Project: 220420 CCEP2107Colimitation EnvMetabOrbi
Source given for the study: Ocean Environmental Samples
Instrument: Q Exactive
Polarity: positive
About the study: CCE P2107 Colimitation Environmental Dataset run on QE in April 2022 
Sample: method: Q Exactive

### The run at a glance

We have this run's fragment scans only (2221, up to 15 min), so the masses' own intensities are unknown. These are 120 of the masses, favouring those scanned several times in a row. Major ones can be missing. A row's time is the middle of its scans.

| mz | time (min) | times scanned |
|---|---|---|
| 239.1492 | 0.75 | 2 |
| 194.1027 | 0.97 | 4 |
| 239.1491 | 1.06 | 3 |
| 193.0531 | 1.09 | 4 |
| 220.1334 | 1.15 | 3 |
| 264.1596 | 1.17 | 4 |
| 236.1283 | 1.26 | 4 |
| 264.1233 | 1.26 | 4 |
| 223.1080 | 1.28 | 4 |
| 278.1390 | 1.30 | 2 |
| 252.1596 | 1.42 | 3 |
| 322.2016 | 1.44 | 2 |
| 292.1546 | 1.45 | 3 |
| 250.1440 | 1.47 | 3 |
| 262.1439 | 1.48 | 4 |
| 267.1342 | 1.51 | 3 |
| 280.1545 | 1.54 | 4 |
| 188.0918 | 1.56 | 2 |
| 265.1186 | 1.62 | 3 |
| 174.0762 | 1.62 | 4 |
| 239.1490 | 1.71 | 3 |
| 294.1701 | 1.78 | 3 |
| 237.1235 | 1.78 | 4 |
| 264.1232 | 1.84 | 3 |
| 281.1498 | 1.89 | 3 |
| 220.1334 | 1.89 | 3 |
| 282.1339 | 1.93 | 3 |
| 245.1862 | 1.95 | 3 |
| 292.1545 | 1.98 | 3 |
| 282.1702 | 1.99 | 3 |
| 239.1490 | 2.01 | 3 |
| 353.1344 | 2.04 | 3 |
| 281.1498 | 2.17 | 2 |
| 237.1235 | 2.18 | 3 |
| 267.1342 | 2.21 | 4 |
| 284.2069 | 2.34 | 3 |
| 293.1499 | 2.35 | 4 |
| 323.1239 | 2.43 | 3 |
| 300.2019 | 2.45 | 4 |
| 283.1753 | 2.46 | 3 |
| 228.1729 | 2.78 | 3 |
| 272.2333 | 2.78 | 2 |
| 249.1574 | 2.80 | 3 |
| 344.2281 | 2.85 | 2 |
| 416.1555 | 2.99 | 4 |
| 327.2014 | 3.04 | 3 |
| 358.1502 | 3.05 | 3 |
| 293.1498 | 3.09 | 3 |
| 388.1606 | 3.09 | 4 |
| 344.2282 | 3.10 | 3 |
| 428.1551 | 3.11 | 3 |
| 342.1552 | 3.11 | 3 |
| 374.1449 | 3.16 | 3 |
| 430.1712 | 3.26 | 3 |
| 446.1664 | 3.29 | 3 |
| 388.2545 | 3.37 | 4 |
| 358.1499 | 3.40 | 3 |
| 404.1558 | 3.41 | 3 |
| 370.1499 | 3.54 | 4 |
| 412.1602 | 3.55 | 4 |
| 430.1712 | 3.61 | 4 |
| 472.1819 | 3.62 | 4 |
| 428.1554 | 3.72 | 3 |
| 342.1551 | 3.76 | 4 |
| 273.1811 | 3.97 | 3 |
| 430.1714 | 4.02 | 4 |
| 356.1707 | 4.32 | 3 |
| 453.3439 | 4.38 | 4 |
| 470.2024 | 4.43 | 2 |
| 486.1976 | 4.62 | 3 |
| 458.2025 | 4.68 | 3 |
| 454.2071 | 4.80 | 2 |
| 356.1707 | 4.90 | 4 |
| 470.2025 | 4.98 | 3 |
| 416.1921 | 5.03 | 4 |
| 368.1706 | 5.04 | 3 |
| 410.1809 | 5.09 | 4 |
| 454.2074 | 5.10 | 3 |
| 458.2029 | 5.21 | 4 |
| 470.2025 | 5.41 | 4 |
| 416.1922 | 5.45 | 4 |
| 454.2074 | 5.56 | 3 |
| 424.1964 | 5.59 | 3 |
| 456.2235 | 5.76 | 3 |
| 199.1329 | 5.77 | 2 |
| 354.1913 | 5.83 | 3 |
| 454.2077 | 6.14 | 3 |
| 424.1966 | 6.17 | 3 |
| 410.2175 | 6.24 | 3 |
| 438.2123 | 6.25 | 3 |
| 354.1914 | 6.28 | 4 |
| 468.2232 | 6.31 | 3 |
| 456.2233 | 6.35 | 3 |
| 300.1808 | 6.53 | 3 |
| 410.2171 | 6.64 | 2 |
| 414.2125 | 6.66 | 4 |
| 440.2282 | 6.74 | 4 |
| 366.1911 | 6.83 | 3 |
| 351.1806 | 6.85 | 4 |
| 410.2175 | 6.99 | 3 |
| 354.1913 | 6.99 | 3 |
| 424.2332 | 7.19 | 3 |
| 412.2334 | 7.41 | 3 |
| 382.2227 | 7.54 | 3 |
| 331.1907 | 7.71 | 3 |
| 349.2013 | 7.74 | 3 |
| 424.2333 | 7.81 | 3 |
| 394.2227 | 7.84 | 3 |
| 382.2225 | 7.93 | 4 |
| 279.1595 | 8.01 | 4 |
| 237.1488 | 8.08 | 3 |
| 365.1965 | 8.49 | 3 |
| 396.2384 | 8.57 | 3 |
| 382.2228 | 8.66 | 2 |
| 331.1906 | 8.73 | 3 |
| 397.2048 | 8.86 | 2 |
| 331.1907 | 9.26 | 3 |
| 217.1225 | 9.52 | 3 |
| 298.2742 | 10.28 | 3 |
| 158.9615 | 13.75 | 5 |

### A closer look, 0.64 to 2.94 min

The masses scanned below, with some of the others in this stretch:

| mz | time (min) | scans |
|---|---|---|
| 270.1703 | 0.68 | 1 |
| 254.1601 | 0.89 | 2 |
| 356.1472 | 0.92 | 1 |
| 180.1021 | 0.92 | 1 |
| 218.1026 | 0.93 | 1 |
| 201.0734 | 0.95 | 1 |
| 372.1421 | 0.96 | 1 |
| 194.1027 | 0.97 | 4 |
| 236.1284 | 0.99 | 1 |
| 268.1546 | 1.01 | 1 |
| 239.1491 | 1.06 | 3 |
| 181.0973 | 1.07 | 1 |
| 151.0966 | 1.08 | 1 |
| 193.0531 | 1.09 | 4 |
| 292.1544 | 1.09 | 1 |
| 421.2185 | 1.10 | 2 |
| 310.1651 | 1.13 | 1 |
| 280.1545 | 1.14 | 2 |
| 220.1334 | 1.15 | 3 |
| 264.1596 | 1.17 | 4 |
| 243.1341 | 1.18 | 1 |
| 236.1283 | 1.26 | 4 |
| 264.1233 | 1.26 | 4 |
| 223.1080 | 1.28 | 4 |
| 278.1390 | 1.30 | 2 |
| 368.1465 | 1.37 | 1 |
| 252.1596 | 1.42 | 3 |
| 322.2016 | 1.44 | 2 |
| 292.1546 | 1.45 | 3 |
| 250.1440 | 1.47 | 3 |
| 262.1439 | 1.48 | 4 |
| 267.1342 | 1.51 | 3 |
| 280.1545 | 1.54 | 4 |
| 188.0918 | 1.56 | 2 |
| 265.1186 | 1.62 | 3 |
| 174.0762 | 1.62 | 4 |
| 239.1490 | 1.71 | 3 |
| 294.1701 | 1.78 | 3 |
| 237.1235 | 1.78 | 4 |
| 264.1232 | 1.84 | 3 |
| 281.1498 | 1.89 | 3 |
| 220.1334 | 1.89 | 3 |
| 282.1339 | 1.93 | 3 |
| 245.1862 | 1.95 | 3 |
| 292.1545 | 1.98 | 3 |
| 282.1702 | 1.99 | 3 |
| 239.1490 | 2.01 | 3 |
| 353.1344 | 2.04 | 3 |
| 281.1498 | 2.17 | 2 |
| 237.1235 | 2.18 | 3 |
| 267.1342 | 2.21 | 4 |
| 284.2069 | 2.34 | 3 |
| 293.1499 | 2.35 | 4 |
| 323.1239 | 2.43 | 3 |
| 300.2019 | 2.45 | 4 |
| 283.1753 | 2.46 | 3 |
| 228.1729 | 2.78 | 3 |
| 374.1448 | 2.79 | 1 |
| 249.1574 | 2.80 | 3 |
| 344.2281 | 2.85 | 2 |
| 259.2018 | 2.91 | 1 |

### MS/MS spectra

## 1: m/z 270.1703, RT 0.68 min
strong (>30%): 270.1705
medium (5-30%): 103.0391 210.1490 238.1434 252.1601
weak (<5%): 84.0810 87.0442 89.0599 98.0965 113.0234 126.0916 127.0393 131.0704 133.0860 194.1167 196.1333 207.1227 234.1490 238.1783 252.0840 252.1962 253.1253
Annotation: Ion formula C14H24NO4+; adduct and structure open.
Fragment ions:
  270.1705: C14H24NO4+ (precursor)
  252.1601: C14H22NO3+ (loss of H2O)
  238.1434: C13H20NO3+ (loss of CH4O)
  234.1490: C14H20NO2+ (loss of 2 H2O)
  210.1490: C12H20NO2+ (loss of C2H4O2)
  196.1333: C11H18NO2+ (loss of C3H6O2)
  131.0704: C6H11O3+ (loss of C8H13NO)
  127.0393: C6H7O3+ (loss of C8H17NO)
  126.0916: C7H12NO+ (loss of C7H12O3)
  113.0234: C5H5O3+ (loss of C9H19NO)
  103.0391: C4H7O3+ (loss of C10H17NO)
  98.0965: C6H12N+ (loss of C8H12O4)
  87.0442: C4H7O2+ (loss of C10H17NO2)
  84.0810: C5H10N+ (loss of C9H14O4)

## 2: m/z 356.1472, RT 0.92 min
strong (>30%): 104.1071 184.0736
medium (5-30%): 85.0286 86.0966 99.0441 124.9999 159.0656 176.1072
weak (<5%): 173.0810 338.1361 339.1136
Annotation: Tentatively the lipid LPC 5:1;O (C13H26NO8P, [M+H]+).
Fragment ions:
  338.1361: C13H25NO7P+ (loss of H2O)
  184.0736: C5H15NO4P+ (loss of C8H12O4)
  176.1072: C11H14NO+
  173.0810: C8H13O4+ (loss of C5H14NO4P)
  159.0656: C7H11O4+ (loss of C6H16NO4P)
  124.9999: C2H6O4P+
  104.1071: C5H14NO+
  99.0441: C5H7O2+
  86.0966: C5H12N+
  85.0286: C4H5O2+

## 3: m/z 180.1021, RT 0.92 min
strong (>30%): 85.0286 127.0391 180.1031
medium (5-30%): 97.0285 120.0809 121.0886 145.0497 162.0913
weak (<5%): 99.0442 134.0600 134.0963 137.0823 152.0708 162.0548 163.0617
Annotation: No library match. Formula: undetermined. Precursor loses H2O to 162.0913, C2H4O2 to 120.0809. By mass alone: 162.0913 C10H12NO+, 152.0708 C8H10NO2+, 137.0823 C6H9N4+, 120.0809 C8H10N+, 99.0442 C5H7O2+, 97.0285 C5H5O2+, 85.0286 C4H5O2+.

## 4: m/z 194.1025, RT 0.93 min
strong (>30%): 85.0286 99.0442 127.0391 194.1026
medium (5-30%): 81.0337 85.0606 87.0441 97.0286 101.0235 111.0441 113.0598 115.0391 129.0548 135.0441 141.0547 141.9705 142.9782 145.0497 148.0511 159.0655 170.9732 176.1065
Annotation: C7H16NO5+; most likely C7H12O5 as [M+NH4]+. No structure assigned.
Fragment ions:
  194.1026: C7H16NO5+ (precursor)
  159.0655: C7H11O4+ (loss of H2O + NH3)
  145.0497: C6H9O4+
  141.0547: C7H9O3+ (loss of 2 H2O + NH3)
  129.0548: C6H9O3+
  127.0391: C6H7O3+
  115.0391: C5H7O3+
  113.0598: C6H9O2+
  111.0441: C6H7O2+
  101.0235: C4H5O3+
  99.0442: C5H7O2+
  97.0286: C5H5O2+
  87.0441: C4H7O2+ (loss of C3H9NO3)
  85.0286: C4H5O2+
  81.0337: C5H5O+

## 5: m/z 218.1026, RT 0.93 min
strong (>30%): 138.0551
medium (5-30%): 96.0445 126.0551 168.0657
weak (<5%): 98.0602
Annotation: [M+H-H2O]+ of C9H17NO6; a weak lead is COC1C(CO)OC(O)C(NC(C)=O)C1O or something close to it.
Fragment ions:
  168.0657: C8H10NO3+
  138.0551: C7H8NO2+
  126.0551: C6H8NO2+ (loss of C3H8O3)
  98.0602: C5H8NO+ (loss of C4H8O4)
  96.0445: C5H6NO+ (loss of C4H10O4)
Chance of each structure for C9H17NO6 [M+H-H2O]+:
  COC1C(CO)OC(O)C(NC(C)=O)C1O 16%
  COC1C(O)C(CO)OC(O)C1NC(C)=O 16%
  COCC1OC(O)C(NC(C)=O)C(O)C1O 9%
  Methyl 2-acetamido-2-deoxy-glucopyranoside, COC1OC(CO)C(O)C(O)C1NC(C)=O 7%
  not listed 52%

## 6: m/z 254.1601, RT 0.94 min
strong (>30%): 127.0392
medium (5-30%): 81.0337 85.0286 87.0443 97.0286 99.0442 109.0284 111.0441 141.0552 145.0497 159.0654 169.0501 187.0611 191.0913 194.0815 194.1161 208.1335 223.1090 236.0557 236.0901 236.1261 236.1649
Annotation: Best ion formula, uncertain: C10H24NO6+. This spectrum alone may not be enough to confirm it.
Fragment ions:
  191.0913: C8H15O5+
  159.0654: C7H11O4+
  141.0552: C7H9O3+
  127.0392: C6H7O3+
  111.0441: C6H7O2+
  109.0284: C6H5O2+
  99.0442: C5H7O2+
  97.0286: C5H5O2+
  87.0443: C4H7O2+
  85.0286: C4H5O2+
  81.0337: C5H5O+
Chance of each structure for C10H20O6 [M+NH4]+:
  O=CCOCCOCCOCCOCCO 16%
  OCCOCCOCCOCC1OCCO1 (in silico) 6%
  not listed 78%

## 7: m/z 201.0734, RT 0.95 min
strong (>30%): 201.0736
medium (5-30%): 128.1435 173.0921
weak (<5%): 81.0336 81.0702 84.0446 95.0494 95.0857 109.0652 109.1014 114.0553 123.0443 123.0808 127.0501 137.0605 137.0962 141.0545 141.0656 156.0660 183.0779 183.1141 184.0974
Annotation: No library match. Formula: undetermined. By mass alone: 156.0660 C7H10NO3+, 141.0656 C6H9N2O2+, 127.0501 C5H7N2O2+, 84.0446 C4H6NO+.

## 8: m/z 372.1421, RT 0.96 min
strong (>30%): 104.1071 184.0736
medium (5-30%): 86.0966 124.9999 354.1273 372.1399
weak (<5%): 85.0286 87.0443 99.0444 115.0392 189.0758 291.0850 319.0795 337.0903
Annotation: C13H27NO9P+; most likely C13H26NO9P as [M+H]+. No structure assigned.
Fragment ions:
  372.1399: C13H27NO9P+ (precursor)
  184.0736: C5H15NO4P+ (loss of C8H12O5)
  124.9999: C2H6O4P+
  104.1071: C5H14NO+
  87.0443: C4H7O2+
  86.0966: C5H12N+

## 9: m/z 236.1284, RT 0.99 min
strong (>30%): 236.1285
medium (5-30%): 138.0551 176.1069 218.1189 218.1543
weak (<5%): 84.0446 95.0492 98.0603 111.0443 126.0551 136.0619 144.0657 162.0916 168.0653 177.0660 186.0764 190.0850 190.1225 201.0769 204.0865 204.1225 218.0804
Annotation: Ion formula C13H18NO3+; adduct and structure open.
Fragment ions:
  236.1285: C13H18NO3+ (precursor)
  190.1225: C12H16NO+ (loss of CH2O2)
  176.1069: C11H14NO+ (loss of C2H4O2)
  168.0653: C8H10NO3+ (loss of C5H8)
  162.0916: C10H12NO+ (loss of C3H6O2)
  144.0657: C6H10NO3+ (loss of C7H8)
  138.0551: C7H8NO2+ (loss of C6H10O)
  126.0551: C6H8NO2+ (loss of C7H10O)
  111.0443: C6H7O2+ (loss of C7H11NO)
  98.0603: C5H8NO+ (loss of C8H10O2)
  95.0492: C6H7O+ (loss of C7H11NO2)
  84.0446: C4H6NO+ (loss of C9H12O2)

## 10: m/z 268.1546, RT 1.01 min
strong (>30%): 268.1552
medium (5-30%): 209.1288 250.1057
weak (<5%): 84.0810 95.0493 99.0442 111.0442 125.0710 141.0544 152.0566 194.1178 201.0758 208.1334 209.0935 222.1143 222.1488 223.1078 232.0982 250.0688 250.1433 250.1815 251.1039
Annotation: Ion formula C14H22NO4+; adduct and structure open. This scan alone may not settle the call.

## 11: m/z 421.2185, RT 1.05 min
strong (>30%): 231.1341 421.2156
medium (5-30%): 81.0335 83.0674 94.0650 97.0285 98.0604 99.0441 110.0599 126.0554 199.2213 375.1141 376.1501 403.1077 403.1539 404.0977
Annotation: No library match. Candidate ion formulas, none certain: C18H33N2O9+, score 0.18. By mass alone: 126.0554 C6H8NO2+, 110.0599 C6H8NO+, 99.0441 C5H7O2+, 98.0604 C5H8NO+, 97.0285 C5H5O2+, 94.0650 C6H8N+, 81.0335 C5H5O+.

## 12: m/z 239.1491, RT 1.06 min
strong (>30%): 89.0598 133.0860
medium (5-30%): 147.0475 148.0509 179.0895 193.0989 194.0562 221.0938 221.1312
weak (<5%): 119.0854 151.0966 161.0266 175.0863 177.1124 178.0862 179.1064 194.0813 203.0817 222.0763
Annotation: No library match. Candidate ion formulas, none certain: C10H23O6+, score 0.33. By mass alone: 89.0598 C4H9O2+.

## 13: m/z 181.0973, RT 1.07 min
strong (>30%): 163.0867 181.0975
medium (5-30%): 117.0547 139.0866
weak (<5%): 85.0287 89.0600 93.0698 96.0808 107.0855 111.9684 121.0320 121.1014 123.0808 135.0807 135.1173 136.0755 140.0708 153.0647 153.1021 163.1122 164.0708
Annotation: Ion formula C9H13N2O2+; adduct and structure open.
Fragment ions:
  181.0975: C9H13N2O2+ (precursor)
  164.0708: C9H10NO2+ (loss of NH3)
  163.0867: C9H11N2O+ (loss of H2O)
  153.1021: C8H13N2O+ (loss of CO)
  140.0708: C7H10NO2+ (loss of C2H3N)
  139.0866: C7H11N2O+ (loss of C2H2O)
  136.0755: C8H10NO+ (loss of CH3NO)
  107.0855: C8H11+ (loss of CH2N2O2)
  96.0808: C6H10N+ (loss of C3H3NO2)
  85.0287: C4H5O2+ (loss of C5H8N2)

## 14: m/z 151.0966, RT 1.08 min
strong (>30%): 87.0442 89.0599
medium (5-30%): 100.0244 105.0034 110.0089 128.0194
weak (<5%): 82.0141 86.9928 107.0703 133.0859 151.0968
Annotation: [M+H]+ of C6H14O4, probably Triethylene glycol, OCCOCCOCCO.
Fragment ions:
  151.0968: C6H15O4+ (precursor)
  89.0599: C4H9O2+ (loss of C2H6O2)
  87.0442: C4H7O2+
Chance of each structure for C6H14O4 [M+H]+:
  Triethylene glycol, OCCOCCOCCO 80%
  not listed 20%

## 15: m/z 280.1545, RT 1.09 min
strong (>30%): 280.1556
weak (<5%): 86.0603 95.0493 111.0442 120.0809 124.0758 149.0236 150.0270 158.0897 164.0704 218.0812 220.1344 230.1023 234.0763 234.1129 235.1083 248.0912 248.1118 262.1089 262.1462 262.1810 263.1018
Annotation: Best ion formula, uncertain: C15H22NO4+.
Fragment ions:
  280.1556: C15H22NO4+ (precursor)
  234.1129: C13H16NO3+ (loss of C2H6O)
  220.1344: C13H18NO2+ (loss of C2H4O2)
  218.0812: C12H12NO3+
  164.0704: C9H10NO2+ (loss of C6H12O2)
  149.0236: C8H5O3+ (loss of C7H17NO)
  124.0758: C7H10NO+ (loss of C8H12O3)
  120.0809: C8H10N+ (loss of C7H12O4)
  111.0442: C6H7O2+ (loss of C9H15NO2)
  95.0493: C6H7O+ (loss of C9H15NO3)
  86.0603: C4H8NO+ (loss of C11H14O3)

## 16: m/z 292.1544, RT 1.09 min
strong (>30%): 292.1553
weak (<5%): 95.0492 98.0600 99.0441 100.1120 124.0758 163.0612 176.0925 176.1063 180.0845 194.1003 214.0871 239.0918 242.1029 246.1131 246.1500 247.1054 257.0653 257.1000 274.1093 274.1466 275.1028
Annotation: Best ion formula, uncertain: C16H22NO4+.
Fragment ions:
  292.1553: C16H22NO4+ (precursor)
  246.1500: C15H20NO2+ (loss of CH2O2)
  246.1131: C14H16NO3+ (loss of C2H6O)
  214.0871: C13H12NO2+
  176.1063: C11H14NO+ (loss of C5H8O3)
  176.0925: C7H14NO4+ (loss of C9H8)
  124.0758: C7H10NO+ (loss of C9H12O3)
  100.1120: C6H14N+ (loss of C10H8O4)
  99.0441: C5H7O2+ (loss of C11H15NO2)
  98.0600: C5H8NO+ (loss of C11H14O3)
  95.0492: C6H7O+ (loss of C10H15NO3)

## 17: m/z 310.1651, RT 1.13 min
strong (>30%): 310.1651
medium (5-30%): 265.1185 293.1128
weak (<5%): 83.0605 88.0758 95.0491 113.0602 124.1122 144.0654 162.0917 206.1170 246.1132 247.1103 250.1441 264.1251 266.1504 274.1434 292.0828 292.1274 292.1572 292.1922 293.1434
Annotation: Best ion formula, uncertain: C16H24NO5+. This ion alone may not settle the call.

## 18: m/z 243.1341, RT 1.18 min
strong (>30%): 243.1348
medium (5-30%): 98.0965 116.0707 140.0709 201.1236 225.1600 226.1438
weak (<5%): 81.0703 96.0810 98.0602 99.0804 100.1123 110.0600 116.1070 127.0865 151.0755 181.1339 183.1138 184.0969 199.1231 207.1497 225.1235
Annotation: Best ion formula, uncertain: C11H19N2O4+.
Fragment ions:
  243.1348: C11H19N2O4+ (precursor)
  225.1235: C11H17N2O3+ (loss of H2O)
  201.1236: C9H17N2O3+ (loss of C2H2O)
  184.0969: C9H14NO3+ (loss of C2H5NO)
  183.1138: C9H15N2O2+ (loss of C2H4O2)
  181.1339: C10H17N2O+ (loss of CH2O3)
  151.0755: C9H11O2+ (loss of C2H8N2O2)
  140.0709: C7H10NO2+ (loss of C4H9NO2)
  127.0865: C6H11N2O+ (loss of C5H8O3)
  116.1070: C6H14NO+ (loss of C5H5NO3)
  116.0707: C5H10NO2+ (loss of C6H9NO2)
  110.0600: C6H8NO+ (loss of C5H11NO3)
  100.1123: C6H14N+ (loss of C5H5NO4)
  99.0804: C6H11O+ (loss of C5H8N2O3)
  98.0965: C6H12N+ (loss of C5H7NO4)
  98.0602: C5H8NO+ (loss of C6H11NO3)
  96.0810: C6H10N+ (loss of C5H9NO4)
  81.0703: C6H9+ (loss of C5H10N2O4)

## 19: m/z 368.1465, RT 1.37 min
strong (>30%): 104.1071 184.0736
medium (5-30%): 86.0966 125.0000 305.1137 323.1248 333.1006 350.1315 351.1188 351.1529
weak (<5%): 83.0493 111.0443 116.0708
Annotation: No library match. Candidate ion formulas, none certain: C16H22N3O7+, score 0.48. By mass alone: 104.1071 C5H14NO+, 86.0966 C5H12N+.

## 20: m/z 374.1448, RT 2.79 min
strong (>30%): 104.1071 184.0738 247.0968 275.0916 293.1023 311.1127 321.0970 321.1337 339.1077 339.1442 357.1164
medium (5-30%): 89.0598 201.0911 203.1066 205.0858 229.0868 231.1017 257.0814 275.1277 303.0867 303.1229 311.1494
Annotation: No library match. Candidate ion formulas, none certain: C16H24NO9+, score 0.83. Under C16H24NO9+: fragment formulas: 339.1077 C16H19O8+, 321.0970 C16H17O7+, 311.1127 C15H19O7+, 303.0867 C16H15O6+, 293.1023 C15H17O6+, 275.0916 C15H15O5+, 257.0814 C15H13O4+, 247.0968 C14H15O4+, 231.1017 C14H15O3+, 229.0868 C14H13O3+, 205.0858 C12H13O3+, 203.1066 C13H15O2+, 201.0911 C13H13O2+, 89.0598 C4H9O2+. Precursor loses H2O + NH3 to 339.1077.

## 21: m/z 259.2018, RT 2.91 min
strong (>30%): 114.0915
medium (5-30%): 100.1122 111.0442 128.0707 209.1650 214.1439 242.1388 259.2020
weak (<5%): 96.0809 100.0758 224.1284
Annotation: C13H27N2O3+; most likely C13H26N2O3 as [M+H]+. No structure assigned. Likely class: Fatty Acyls.
Fragment ions:
  259.2020: C13H27N2O3+ (precursor)
  214.1439: C11H20NO3+ (loss of C2H7N)
  209.1650: C12H21N2O+
  128.0707: C6H10NO2+ (loss of C7H17NO)
  114.0915: C6H12NO+ (loss of C7H15NO2)
  111.0442: C6H7O2+
  100.1122: C6H14N+ (loss of C7H13NO3)
  100.0758: C5H10NO+ (loss of C8H17NO2)

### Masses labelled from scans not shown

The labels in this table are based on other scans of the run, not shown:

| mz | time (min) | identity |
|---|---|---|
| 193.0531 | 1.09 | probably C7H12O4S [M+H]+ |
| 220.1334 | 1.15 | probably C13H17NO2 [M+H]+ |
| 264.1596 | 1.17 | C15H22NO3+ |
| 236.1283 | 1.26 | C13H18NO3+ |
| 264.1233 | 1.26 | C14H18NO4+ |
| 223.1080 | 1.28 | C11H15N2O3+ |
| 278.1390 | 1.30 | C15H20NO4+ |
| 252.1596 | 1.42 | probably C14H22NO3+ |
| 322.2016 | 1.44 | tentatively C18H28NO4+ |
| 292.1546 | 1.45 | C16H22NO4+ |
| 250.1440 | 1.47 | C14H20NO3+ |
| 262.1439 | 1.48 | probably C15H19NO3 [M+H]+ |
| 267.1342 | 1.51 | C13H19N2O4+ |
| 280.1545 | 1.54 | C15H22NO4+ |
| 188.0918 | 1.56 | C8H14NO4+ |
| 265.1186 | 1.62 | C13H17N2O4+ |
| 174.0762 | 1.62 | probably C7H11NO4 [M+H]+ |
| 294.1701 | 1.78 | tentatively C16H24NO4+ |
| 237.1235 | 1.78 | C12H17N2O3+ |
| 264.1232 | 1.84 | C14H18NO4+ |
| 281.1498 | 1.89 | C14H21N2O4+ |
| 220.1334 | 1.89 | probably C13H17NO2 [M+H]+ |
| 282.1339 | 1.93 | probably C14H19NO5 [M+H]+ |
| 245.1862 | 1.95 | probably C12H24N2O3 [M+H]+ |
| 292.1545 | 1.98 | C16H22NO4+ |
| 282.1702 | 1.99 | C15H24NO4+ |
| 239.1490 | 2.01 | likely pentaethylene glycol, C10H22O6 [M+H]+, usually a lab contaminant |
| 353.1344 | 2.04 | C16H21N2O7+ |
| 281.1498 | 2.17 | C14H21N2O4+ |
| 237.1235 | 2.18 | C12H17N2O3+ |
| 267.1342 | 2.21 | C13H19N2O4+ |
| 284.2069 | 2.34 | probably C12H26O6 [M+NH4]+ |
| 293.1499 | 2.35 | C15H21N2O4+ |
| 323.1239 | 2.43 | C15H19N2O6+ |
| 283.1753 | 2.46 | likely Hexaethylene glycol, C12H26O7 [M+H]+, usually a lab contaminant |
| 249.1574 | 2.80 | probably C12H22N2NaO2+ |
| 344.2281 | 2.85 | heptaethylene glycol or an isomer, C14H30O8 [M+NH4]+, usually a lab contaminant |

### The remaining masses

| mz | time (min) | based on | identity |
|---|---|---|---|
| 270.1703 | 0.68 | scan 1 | C14H24NO4+ |
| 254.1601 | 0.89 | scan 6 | tentatively C10H24NO6+ |
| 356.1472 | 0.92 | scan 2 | tentatively LPC 5:1;O, C13H26NO8P [M+H]+ |
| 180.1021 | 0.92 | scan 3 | unknown |
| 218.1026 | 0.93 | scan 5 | tentatively COC1C(CO)OC(O)C(NC(C)=O)C1O or an isomer, C9H17NO6 [M+H-H2O]+ |
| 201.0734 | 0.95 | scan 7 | unknown |
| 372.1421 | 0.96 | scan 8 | probably C13H26NO9P [M+H]+ |
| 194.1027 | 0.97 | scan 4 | probably C7H12O5 [M+NH4]+ |
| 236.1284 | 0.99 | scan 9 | C13H18NO3+ |
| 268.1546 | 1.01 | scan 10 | probably C14H22NO4+ |
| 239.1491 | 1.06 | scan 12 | unknown |
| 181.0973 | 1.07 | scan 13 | C9H13N2O2+ |
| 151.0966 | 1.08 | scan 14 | likely Triethylene glycol, C6H14O4 [M+H]+, usually a lab contaminant |
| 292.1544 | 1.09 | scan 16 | tentatively C16H22NO4+ |
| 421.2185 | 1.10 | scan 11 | unknown |
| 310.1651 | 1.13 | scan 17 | tentatively C16H24NO5+ |
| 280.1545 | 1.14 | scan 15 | tentatively C15H22NO4+ |
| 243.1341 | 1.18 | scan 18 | tentatively C11H19N2O4+ |
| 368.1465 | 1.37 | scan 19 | unknown |
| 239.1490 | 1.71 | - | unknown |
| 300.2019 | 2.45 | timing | probably [M+NH4]+ of the molecule that gives 283.1753 (likely Hexaethylene glycol), usually a lab contaminant |
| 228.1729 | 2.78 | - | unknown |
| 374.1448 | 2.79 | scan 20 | unknown |
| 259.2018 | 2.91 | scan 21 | probably C13H26N2O3 [M+H]+ |

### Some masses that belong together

- At 2.46 min, 2 masses probably come from one molecule, likely Hexaethylene glycol (C12H26O7), usually a lab contaminant: 283.1753 [M+H]+ and 300.2019 [M+NH4]+.